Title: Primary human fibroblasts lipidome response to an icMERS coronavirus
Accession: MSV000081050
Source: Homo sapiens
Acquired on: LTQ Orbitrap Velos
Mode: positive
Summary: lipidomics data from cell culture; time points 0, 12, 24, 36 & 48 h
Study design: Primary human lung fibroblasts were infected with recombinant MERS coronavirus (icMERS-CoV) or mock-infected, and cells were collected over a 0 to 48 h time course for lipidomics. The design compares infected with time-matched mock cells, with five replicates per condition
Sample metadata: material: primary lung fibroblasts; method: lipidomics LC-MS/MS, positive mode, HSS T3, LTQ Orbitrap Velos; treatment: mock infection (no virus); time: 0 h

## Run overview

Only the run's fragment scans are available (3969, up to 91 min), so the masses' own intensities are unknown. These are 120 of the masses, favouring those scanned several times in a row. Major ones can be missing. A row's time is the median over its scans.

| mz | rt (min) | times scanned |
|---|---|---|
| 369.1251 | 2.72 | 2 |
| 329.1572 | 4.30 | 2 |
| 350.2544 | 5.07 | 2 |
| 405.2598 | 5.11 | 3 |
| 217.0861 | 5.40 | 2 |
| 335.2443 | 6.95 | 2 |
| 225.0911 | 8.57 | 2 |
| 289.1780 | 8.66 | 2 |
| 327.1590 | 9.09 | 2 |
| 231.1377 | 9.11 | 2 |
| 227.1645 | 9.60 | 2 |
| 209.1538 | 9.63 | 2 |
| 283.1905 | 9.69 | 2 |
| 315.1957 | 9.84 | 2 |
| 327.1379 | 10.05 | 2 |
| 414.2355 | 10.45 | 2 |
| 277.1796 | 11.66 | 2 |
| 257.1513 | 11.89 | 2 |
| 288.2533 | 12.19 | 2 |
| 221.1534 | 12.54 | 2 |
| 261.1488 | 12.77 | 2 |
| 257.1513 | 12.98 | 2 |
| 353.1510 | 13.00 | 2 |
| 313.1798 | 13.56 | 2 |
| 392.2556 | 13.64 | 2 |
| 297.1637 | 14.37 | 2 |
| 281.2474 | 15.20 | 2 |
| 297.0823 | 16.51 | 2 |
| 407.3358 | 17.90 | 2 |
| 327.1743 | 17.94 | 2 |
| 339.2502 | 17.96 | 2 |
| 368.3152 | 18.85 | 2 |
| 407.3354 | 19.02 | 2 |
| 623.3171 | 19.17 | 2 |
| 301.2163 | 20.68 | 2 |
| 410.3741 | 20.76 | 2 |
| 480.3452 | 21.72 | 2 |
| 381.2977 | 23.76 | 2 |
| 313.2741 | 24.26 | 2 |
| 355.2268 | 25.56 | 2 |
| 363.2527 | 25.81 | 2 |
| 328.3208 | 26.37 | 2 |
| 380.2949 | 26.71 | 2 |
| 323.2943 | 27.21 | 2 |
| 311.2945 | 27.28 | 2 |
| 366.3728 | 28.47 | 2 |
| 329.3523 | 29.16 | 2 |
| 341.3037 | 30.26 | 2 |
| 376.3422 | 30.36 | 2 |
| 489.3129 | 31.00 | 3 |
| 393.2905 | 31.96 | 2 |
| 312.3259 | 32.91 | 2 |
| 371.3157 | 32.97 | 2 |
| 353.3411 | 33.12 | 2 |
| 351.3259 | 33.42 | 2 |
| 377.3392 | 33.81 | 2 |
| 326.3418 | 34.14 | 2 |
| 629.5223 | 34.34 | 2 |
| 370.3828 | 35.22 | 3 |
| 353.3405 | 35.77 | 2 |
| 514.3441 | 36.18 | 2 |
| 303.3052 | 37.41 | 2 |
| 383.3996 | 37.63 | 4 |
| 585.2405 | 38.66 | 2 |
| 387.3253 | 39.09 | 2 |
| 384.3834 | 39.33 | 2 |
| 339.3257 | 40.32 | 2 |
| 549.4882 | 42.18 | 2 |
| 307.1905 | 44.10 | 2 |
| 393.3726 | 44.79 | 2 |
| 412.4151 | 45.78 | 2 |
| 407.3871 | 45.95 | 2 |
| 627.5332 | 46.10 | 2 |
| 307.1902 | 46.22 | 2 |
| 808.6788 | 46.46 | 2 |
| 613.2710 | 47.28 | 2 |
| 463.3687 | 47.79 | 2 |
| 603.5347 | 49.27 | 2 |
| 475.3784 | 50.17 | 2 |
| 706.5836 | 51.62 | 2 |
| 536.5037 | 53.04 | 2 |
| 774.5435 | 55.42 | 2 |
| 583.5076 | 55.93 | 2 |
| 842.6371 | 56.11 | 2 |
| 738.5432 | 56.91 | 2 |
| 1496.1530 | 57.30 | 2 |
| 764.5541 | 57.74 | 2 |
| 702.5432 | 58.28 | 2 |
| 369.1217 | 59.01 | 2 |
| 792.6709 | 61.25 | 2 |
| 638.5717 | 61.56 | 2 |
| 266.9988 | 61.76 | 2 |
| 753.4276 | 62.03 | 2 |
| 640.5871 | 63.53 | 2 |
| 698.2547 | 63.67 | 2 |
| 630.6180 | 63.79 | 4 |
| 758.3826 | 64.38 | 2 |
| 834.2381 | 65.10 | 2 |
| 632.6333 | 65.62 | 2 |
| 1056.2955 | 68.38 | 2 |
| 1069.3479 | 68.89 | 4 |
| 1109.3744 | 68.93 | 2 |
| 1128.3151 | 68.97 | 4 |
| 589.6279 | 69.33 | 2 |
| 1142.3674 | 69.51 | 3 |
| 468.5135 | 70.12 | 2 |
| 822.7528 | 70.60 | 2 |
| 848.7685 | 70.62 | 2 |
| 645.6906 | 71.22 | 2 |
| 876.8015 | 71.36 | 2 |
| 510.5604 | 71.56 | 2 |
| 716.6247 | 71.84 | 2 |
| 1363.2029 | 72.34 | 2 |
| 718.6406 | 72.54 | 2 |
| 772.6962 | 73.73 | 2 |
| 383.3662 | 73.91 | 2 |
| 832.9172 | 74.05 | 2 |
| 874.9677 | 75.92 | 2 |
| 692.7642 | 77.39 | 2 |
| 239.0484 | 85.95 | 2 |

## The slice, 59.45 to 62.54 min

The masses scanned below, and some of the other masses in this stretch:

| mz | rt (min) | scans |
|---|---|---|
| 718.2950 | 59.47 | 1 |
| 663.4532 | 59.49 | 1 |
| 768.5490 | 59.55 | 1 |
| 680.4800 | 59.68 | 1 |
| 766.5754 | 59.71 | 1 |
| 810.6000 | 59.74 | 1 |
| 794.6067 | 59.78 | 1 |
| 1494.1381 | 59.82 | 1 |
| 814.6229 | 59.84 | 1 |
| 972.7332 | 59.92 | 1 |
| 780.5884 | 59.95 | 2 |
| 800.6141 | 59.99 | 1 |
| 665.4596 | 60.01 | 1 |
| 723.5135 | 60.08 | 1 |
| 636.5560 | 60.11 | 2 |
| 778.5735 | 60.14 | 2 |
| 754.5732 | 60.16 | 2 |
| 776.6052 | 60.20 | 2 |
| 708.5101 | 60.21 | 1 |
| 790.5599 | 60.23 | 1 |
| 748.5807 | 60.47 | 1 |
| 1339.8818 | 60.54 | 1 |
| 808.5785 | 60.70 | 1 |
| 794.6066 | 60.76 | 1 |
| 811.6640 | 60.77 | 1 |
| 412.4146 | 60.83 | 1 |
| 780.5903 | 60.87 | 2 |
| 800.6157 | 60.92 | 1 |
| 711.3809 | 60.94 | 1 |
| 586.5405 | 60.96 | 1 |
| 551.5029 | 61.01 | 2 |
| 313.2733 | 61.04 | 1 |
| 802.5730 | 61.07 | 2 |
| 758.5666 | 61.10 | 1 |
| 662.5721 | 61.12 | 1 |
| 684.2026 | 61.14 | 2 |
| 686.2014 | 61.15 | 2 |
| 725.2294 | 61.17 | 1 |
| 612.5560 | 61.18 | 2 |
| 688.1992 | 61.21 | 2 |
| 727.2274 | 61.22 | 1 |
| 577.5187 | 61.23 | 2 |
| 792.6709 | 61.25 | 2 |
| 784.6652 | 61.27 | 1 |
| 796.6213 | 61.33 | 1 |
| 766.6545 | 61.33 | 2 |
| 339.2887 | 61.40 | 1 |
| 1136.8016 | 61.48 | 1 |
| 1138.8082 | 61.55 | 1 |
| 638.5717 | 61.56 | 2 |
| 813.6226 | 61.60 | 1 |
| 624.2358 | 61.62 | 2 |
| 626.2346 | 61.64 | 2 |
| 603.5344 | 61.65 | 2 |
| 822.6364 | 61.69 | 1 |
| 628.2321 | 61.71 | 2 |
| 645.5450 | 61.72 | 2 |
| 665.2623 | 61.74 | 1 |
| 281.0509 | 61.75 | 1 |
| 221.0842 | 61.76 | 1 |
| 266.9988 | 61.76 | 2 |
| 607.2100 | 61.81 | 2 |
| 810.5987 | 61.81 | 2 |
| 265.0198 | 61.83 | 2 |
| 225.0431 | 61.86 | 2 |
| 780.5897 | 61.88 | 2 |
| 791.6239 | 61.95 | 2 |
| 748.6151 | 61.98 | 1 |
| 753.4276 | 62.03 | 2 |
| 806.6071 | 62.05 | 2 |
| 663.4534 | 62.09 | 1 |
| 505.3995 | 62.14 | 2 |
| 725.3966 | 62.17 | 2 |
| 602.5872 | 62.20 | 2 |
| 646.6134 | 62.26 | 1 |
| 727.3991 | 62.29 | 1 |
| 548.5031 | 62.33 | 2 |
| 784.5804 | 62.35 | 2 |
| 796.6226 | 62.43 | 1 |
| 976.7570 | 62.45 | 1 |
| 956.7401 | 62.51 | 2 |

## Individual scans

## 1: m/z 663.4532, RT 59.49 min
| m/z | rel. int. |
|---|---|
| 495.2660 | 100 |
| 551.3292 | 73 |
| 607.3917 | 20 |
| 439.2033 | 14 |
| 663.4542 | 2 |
[M+H]+ of C42H63O4P, probably Tris(2,4-di-tert-butylphenyl)phosphate, CC(C)(C)c1ccc(OP(=O)(Oc2ccc(C(C)(C)C)cc2C(C)(C)C)Oc2ccc(C(C)(C)C)cc2C(C)(C)C)c(C(C)(C)C)c1. Confidence 0.80.
Possible structures for C42H63O4P [M+H]+ (probability):
Tris(2,4-di-tert-butylphenyl)phosphate, CC(C)(C)c1ccc(OP(=O)(Oc2ccc(C(C)(C)C)cc2C(C)(C)C)Oc2ccc(C(C)(C)C)cc2C(C)(C)C)c(C(C)(C)C)c1, p=0.80
tris(3,5-ditert-butylphenyl) phosphate, CC(C)(C)c1cc(OP(=O)(Oc2cc(C(C)(C)C)cc(C(C)(C)C)c2)Oc2cc(C(C)(C)C)cc(C(C)(C)C)c2)cc(C(C)(C)C)c1, p=0.04
other, p=0.16
Annotated peaks:
663.4542 C42H64O4P+ (precursor)
607.3917 C38H56O4P+ (loss of C4H8)
551.3292 C34H48O4P+ (loss of C8H16)
495.2660 C30H40O4P+ (loss of C12H24)
439.2033 C26H32O4P+

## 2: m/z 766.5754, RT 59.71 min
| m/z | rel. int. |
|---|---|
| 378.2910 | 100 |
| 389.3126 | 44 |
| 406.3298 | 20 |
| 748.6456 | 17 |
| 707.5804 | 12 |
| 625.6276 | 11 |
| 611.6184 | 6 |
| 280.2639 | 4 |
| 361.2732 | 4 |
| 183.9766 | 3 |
Ion formula probably C44H81NO7P+. This scan alone may not settle the call. Confidence 0.71.
Annotated peaks:
406.3298 C25H44NO3+

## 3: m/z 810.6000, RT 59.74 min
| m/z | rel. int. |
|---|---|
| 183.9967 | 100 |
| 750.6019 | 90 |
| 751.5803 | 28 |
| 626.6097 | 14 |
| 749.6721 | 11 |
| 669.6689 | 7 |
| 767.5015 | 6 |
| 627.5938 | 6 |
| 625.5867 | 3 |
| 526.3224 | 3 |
Ion formula probably C46H85NO8P+. This scan alone may not settle the call.

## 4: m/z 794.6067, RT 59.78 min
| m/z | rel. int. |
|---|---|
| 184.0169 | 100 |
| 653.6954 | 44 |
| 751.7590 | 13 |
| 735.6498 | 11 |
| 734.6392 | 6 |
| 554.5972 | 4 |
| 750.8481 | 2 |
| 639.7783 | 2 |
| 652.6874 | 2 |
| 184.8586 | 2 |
Ion formula probably C46H85NO7P+.

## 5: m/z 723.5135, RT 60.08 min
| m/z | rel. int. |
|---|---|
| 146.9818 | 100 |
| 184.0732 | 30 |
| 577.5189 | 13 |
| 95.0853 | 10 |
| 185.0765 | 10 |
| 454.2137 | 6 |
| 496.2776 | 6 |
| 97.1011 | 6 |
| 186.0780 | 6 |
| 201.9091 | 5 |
Small ions: 97.1011 C7H13+, 95.0853 C7H11+.

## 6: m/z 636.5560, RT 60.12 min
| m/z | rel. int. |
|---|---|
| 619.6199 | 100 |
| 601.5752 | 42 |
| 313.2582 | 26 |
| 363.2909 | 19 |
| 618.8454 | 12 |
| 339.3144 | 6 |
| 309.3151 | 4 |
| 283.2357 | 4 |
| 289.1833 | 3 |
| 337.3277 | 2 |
Ion formula probably C39H74NO5+. Much of the strong signal is not assigned to this ion.

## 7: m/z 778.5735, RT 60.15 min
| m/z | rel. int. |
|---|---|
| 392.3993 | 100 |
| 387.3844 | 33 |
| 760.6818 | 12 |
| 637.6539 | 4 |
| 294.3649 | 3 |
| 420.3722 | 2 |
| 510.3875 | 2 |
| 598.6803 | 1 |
Composition C45H81NO7P+; not identified further. This scan alone may not settle the call.

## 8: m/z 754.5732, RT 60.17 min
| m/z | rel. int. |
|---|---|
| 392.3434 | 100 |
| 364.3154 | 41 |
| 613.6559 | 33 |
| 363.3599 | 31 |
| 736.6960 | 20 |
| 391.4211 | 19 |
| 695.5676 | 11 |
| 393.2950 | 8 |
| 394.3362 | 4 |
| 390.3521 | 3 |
Ion formula probably C43H81NO7P+. This scan alone may not settle the call.

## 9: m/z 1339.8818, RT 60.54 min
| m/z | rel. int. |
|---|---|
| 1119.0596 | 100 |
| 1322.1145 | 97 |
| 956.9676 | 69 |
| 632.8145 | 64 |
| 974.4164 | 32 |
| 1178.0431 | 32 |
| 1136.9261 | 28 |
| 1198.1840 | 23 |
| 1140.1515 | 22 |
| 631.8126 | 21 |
Ion formula probably C68H127N2O23+. This ion alone may not settle the call. Much of the strong signal is not assigned to this ion.

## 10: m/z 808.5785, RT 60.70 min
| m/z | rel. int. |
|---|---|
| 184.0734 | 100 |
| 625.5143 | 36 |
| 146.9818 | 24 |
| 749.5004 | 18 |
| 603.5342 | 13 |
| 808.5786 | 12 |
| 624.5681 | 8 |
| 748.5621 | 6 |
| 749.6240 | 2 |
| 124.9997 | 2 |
Level 4: C44H84NO8P | [M+Na]+.
Annotated peaks:
808.5786 C44H84NNaO8P+ (precursor)
748.5621 C42H80NNaO6P+ (loss of C2H4O2)
624.5681 C40H75NNaO2+ (loss of C4H9O6P)
146.9818 C2H5NaO4P+

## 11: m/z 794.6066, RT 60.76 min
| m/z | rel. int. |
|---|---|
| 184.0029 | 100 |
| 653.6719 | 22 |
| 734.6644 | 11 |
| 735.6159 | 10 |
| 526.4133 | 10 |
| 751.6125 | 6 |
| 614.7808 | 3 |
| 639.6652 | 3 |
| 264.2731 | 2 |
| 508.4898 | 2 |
C46H85NO7P+; most likely C46H84NO7P as [M+H]+. No structure assigned. Confidence 0.85.

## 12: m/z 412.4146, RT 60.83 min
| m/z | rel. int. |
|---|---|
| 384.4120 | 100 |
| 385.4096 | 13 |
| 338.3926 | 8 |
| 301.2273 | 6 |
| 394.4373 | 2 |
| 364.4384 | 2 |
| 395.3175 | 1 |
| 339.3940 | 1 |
Ion formula probably C26H54NO2+. Much of the strong signal is not assigned to this ion.

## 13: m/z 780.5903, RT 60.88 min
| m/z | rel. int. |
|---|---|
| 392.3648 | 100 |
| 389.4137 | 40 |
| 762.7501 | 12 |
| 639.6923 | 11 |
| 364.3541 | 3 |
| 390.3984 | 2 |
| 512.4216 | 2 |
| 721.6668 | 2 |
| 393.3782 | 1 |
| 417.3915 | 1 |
Likely the lipid PE 40:3 (C45H84NO8P, [M+H-H2O]+). Confidence 0.71.
Annotated peaks:
389.4137 C28H53+

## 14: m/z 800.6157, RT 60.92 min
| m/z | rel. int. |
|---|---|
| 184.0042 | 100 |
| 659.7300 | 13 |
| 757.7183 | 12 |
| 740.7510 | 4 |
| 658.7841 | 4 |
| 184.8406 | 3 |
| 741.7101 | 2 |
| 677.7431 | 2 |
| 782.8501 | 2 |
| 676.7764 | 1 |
Ion formula probably C45H87NO8P+.

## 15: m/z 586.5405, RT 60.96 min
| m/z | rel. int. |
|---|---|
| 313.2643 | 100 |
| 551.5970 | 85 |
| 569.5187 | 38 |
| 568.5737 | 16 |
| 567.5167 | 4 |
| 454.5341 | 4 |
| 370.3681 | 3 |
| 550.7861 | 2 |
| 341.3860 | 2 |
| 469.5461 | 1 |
Ion formula probably C35H72NO5+.

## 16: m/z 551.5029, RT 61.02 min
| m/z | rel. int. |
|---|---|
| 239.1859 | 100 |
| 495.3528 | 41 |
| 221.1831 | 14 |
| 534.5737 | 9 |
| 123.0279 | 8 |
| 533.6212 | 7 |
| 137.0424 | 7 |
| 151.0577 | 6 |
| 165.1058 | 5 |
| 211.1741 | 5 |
Composition C35H67O4+; not identified further. This scan alone may not settle the call.

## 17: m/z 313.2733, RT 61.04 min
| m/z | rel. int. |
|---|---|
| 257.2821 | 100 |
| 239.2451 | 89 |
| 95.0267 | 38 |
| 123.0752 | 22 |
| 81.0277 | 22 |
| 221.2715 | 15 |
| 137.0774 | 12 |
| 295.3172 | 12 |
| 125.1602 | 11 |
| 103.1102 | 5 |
Ion formula probably C19H37O3+. This scan alone may not settle the call. Much of the strong signal is not assigned to this ion.

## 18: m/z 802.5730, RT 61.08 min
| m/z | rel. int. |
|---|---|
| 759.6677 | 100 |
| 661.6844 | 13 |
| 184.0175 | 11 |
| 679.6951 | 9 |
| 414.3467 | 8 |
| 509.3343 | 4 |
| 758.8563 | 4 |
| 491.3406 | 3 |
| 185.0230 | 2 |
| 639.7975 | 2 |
Ion formula probably C45H82NNaO7P+. This scan alone may not settle the call. Much of the strong signal is not assigned to this ion.

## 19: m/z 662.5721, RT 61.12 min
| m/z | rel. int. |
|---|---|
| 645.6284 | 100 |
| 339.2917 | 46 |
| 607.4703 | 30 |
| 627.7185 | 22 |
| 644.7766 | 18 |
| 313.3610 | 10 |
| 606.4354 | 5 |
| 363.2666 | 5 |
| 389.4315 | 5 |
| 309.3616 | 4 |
Ion formula probably C41H76NO5+. Much of the strong signal is not assigned to this ion.

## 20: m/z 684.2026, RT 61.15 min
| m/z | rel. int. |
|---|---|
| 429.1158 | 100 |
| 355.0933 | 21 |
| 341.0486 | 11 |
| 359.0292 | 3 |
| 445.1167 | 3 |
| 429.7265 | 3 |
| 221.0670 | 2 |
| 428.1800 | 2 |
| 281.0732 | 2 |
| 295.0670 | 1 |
Reads as siloxane background ion. This scan alone may not settle the call. Confidence 0.93.

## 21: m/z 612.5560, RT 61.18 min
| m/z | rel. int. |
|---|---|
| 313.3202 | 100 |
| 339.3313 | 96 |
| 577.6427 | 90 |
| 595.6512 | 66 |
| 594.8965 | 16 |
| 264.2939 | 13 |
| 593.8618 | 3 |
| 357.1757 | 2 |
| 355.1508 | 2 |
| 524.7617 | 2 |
Ion formula probably C37H74NO5+. This scan alone may not settle the call. Much of the strong signal is not assigned to this ion.

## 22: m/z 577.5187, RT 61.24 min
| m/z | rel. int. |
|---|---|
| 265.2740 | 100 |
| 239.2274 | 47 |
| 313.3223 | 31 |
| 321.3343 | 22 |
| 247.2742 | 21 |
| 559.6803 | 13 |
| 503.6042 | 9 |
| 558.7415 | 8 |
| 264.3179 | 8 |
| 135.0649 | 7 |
Composition C37H69O4+; not identified further. This scan alone may not settle the call.

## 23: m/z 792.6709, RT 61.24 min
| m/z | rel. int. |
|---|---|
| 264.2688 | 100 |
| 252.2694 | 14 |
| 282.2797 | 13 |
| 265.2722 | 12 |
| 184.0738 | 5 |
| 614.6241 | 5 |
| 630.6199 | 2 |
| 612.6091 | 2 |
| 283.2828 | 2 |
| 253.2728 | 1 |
A weak lead: HexCer 42:2;O2, C48H91NO8, [M+H-H2O]+. Confidence 0.70.
Annotated peaks:
614.6241 C42H80NO+ (loss of C6H10O6)
282.2797 C18H36NO+
264.2688 C18H34N+
252.2694 C17H34N+

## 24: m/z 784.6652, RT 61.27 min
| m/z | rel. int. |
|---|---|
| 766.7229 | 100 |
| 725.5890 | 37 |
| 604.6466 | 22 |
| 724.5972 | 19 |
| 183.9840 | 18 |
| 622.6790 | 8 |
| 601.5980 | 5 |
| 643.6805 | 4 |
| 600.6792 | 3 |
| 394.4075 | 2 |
Ion formula probably C46H90NO8+. Much of the strong signal is not assigned to this ion.

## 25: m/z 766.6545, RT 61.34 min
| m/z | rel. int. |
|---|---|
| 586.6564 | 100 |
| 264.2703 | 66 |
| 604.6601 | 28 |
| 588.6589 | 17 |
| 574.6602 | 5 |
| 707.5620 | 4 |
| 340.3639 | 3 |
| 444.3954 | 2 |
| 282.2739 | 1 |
Composition C46H88NO7+; not identified further. This scan alone may not settle the call.

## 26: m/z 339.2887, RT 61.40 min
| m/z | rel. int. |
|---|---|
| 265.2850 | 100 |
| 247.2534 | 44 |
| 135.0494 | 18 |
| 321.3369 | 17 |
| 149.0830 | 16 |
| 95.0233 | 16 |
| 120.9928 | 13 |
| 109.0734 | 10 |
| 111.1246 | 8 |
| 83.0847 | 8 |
Composition C21H39O3+; not identified further. This scan alone may not settle the call. Much of the strong signal is not assigned to this ion.

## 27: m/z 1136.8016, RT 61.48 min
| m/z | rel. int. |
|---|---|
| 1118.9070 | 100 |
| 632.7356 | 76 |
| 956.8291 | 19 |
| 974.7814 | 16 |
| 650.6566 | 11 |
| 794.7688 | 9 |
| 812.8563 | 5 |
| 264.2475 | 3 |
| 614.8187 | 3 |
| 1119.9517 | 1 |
Ion formula probably C60H114NO18+. This ion alone may not settle the call.

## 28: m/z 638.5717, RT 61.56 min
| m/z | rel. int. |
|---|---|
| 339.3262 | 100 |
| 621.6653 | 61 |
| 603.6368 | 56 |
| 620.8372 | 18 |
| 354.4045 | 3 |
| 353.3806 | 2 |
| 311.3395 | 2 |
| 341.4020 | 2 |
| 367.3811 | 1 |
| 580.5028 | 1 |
Ion formula probably C39H76NO5+.

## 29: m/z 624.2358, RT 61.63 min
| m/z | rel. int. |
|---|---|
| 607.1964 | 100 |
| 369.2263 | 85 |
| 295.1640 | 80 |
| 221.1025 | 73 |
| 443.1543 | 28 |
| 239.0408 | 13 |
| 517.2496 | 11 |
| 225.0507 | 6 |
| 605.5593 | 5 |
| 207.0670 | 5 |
Reads as siloxane background ion. This scan alone may not settle the call. Confidence 0.93.

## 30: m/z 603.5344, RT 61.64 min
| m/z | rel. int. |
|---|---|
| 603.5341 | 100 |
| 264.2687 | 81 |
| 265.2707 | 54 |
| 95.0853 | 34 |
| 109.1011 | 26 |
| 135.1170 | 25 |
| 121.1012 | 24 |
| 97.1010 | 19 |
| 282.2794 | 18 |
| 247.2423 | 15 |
Ion formula probably C39H71O4+. This scan alone may not settle the call.

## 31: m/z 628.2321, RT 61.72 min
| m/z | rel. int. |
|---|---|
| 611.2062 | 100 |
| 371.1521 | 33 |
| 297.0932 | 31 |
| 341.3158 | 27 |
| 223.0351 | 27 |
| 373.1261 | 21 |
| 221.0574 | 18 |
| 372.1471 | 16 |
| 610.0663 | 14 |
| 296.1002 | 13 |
Neutral losses: NH3 to 611.2062. Tentative formulas, best first: C31H38N3O9S+ 0.53. Under C31H38N3O9S+: peaks explained: 611.2062 C31H35N2O9S+, 372.1471 C17H26NO6S+, 371.1521 C18H27O6S+, 223.0351 C9H7N2O5+.

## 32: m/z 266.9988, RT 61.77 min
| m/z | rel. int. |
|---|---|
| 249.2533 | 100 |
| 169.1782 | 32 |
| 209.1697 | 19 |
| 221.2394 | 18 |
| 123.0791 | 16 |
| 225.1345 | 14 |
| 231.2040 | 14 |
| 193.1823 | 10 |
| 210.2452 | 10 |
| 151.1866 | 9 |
Unknown.

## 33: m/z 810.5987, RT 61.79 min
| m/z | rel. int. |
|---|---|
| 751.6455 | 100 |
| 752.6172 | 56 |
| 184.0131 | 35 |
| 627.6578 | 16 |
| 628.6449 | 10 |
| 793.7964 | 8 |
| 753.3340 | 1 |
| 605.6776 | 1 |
Ion formula probably C46H85NO8P+. This scan alone may not settle the call.

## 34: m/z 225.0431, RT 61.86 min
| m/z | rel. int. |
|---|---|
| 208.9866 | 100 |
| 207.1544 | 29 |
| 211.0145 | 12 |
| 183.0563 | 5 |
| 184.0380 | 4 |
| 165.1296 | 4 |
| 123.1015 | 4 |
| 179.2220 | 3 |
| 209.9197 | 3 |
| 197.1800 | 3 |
Reads as inorganic or metal-containing ion. This scan alone may not settle the call. Confidence 0.76.

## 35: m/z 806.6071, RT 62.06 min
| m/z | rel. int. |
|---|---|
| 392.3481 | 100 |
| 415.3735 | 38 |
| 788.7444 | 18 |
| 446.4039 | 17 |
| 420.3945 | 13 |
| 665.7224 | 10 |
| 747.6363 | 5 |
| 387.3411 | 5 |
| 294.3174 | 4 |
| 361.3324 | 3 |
Ion formula probably C47H85NO7P+. This scan alone may not settle the call. Much of the strong signal is not assigned to this ion.

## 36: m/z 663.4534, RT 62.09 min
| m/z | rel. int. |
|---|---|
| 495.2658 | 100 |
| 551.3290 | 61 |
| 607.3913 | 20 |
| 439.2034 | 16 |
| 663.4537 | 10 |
[M+H]+ of C42H63O4P, probably Tris(2,4-di-tert-butylphenyl)phosphate, CC(C)(C)c1ccc(OP(=O)(Oc2ccc(C(C)(C)C)cc2C(C)(C)C)Oc2ccc(C(C)(C)C)cc2C(C)(C)C)c(C(C)(C)C)c1. Confidence 0.80. Class: Organic phosphoric acids and derivatives.
Possible structures for C42H63O4P [M+H]+ (probability):
Tris(2,4-di-tert-butylphenyl)phosphate, CC(C)(C)c1ccc(OP(=O)(Oc2ccc(C(C)(C)C)cc2C(C)(C)C)Oc2ccc(C(C)(C)C)cc2C(C)(C)C)c(C(C)(C)C)c1, p=0.80
tris(3,5-ditert-butylphenyl) phosphate, CC(C)(C)c1cc(OP(=O)(Oc2cc(C(C)(C)C)cc(C(C)(C)C)c2)Oc2cc(C(C)(C)C)cc(C(C)(C)C)c2)cc(C(C)(C)C)c1, p=0.04
other, p=0.16
Annotated peaks:
663.4537 C42H64O4P+ (precursor)
607.3913 C38H56O4P+ (loss of C4H8)
551.3290 C34H48O4P+ (loss of C8H16)
495.2658 C30H40O4P+ (loss of C12H24)
439.2034 C26H32O4P+

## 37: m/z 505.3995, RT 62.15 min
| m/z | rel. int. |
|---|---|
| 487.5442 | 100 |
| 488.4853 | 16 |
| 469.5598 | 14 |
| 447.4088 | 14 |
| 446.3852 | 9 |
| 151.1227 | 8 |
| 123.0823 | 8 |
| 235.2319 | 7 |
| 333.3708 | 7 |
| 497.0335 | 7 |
Ion formula probably C30H53N2O4+. This scan alone may not settle the call.

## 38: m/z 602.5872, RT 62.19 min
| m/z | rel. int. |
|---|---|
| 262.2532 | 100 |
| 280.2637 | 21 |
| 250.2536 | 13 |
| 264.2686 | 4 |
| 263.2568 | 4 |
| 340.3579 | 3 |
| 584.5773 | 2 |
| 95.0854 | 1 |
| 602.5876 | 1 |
Composition C40H76NO2+; not identified further. Confidence 1.00.
Annotated peaks:
602.5876 C40H76NO2+ (precursor)
280.2637 C18H34NO+
264.2686 C18H34N+
262.2532 C18H32N+
250.2536 C17H32N+

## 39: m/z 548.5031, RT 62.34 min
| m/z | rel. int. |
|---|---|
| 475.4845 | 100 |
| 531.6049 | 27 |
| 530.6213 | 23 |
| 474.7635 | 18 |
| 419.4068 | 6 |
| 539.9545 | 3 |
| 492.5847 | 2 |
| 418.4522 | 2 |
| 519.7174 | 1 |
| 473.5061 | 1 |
Ion formula probably C35H66NO3+. This scan alone may not settle the call.

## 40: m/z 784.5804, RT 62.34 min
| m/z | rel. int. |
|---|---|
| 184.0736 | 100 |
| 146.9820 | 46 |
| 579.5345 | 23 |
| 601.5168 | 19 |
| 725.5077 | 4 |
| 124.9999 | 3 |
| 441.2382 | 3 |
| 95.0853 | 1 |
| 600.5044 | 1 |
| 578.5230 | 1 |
Ion formula probably C42H84NNaO8P+. Confidence 0.63.
Annotated peaks:
725.5077 C39H75NaO8P+ (loss of C3H9N)
146.9820 C2H5NaO4P+

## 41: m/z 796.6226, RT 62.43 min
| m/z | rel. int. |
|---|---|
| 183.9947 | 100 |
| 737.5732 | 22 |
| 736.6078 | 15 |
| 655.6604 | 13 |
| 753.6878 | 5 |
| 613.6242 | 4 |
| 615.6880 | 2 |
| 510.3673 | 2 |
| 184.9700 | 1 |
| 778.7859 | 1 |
A weak lead: PC 38:2, C46H88NO8P, [M+H-H2O]+. This scan alone may not settle the call. Confidence 0.61.
Annotated peaks:
737.5732 C43H80NO6P+•

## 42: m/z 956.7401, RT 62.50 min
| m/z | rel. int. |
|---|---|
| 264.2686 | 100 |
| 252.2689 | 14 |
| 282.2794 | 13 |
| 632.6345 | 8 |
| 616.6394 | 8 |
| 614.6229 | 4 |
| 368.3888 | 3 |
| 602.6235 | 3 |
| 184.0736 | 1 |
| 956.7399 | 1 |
A weak lead: Hex2Cer 42:1;O2, C54H103NO13, [M+H-H2O]+. Confidence 0.67.
Annotated peaks:
956.7399 C54H102NO12+ (precursor)
632.6345 C42H82NO2+
616.6394 C42H82NO+
282.2794 C18H36NO+
264.2686 C18H34N+
252.2689 C17H34N+

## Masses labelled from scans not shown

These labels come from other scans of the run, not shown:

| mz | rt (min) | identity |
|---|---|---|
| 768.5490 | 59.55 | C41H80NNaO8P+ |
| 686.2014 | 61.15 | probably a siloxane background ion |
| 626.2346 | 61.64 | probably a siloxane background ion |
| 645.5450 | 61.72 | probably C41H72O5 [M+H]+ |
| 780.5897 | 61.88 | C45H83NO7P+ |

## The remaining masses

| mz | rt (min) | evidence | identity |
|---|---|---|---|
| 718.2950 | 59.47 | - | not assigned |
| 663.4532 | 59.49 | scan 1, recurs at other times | likely Tris(2,4-di-tert-butylphenyl)phosphate, C42H63O4P [M+H]+, usually a lab contaminant (perhaps background, or a peak's tail) |
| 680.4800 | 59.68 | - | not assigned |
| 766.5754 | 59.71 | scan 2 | tentatively C44H81NO7P+ |
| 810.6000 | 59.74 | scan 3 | tentatively C46H85NO8P+ |
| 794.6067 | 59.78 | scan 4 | tentatively C46H85NO7P+ |
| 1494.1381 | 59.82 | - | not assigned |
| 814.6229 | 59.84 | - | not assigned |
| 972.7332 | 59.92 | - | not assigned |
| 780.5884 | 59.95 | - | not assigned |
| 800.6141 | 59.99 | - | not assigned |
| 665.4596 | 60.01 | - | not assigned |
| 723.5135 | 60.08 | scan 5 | not assigned |
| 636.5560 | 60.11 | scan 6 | tentatively C39H74NO5+ (the spectrum may be mixed) |
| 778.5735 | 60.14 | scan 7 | probably C45H81NO7P+ |
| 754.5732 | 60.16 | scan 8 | tentatively C43H81NO7P+ |
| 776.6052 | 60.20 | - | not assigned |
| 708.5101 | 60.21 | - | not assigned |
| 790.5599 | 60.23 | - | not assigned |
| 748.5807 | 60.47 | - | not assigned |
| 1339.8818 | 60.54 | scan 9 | tentatively C68H127N2O23+ (the spectrum may be mixed) |
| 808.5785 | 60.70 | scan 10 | probably C44H84NO8P [M+Na]+ |
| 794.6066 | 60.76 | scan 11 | probably C46H84NO7P [M+H]+ |
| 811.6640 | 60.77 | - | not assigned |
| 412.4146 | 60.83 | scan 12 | tentatively C26H54NO2+ (the spectrum may be mixed) |
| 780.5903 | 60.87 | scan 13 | likely PE 40:3, C45H84NO8P [M+H-H2O]+ |
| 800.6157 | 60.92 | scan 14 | tentatively C45H87NO8P+ |
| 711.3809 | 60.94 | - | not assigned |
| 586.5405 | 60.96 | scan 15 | tentatively C35H72NO5+ |
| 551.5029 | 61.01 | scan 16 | probably C35H67O4+ |
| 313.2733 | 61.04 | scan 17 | tentatively C19H37O3+ (the spectrum may be mixed) |
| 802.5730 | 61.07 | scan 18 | tentatively C45H82NNaO7P+ (the spectrum may be mixed) |
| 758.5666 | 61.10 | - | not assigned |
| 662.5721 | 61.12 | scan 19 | tentatively C41H76NO5+ (the spectrum may be mixed) |
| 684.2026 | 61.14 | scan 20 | probably a siloxane background ion |
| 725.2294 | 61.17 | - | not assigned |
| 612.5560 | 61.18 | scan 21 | tentatively C37H74NO5+ (the spectrum may be mixed) |
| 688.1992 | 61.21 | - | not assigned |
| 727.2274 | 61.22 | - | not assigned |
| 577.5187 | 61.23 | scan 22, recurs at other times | probably C37H69O4+ (perhaps background, or a peak's tail) |
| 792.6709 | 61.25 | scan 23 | tentatively HexCer 42:2;O2, C48H91NO8 [M+H-H2O]+ |
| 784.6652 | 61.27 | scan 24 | tentatively C46H90NO8+ (the spectrum may be mixed) |
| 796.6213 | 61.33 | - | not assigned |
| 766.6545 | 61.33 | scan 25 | probably C46H88NO7+ |
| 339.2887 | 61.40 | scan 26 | probably C21H39O3+ (the spectrum may be mixed) |
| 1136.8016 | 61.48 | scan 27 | tentatively C60H114NO18+ |
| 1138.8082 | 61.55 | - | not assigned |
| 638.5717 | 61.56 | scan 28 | tentatively C39H76NO5+ |
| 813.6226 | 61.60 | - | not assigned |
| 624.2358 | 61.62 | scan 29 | probably a siloxane background ion |
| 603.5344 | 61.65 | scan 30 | tentatively C39H71O4+ |
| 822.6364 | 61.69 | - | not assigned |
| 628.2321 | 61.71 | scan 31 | not assigned |
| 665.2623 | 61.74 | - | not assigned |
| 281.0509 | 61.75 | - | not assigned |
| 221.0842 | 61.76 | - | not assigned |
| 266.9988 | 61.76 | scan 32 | not assigned |
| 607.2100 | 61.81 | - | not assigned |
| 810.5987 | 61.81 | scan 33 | tentatively C46H85NO8P+ |
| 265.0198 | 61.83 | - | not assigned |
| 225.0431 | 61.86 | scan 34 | probably an inorganic or metal-containing ion |
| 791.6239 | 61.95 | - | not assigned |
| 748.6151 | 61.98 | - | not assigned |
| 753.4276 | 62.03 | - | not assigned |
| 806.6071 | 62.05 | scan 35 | tentatively C47H85NO7P+ (the spectrum may be mixed) |
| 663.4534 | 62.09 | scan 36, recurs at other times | likely Tris(2,4-di-tert-butylphenyl)phosphate, C42H63O4P [M+H]+, usually a lab contaminant (perhaps background, or a peak's tail) |
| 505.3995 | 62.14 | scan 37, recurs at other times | tentatively C30H53N2O4+ (perhaps background, or a peak's tail) |
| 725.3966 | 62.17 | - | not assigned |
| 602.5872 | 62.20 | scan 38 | C40H76NO2+ |
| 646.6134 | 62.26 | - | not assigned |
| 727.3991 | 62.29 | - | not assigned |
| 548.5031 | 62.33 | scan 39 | tentatively C35H66NO3+ |
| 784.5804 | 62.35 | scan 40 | tentatively C42H84NNaO8P+ |
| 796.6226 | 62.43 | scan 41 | tentatively PC 38:2, C46H88NO8P [M+H-H2O]+ |
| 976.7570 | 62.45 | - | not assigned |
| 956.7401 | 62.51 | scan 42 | tentatively Hex2Cer 42:1;O2, C54H103NO13 [M+H-H2O]+ |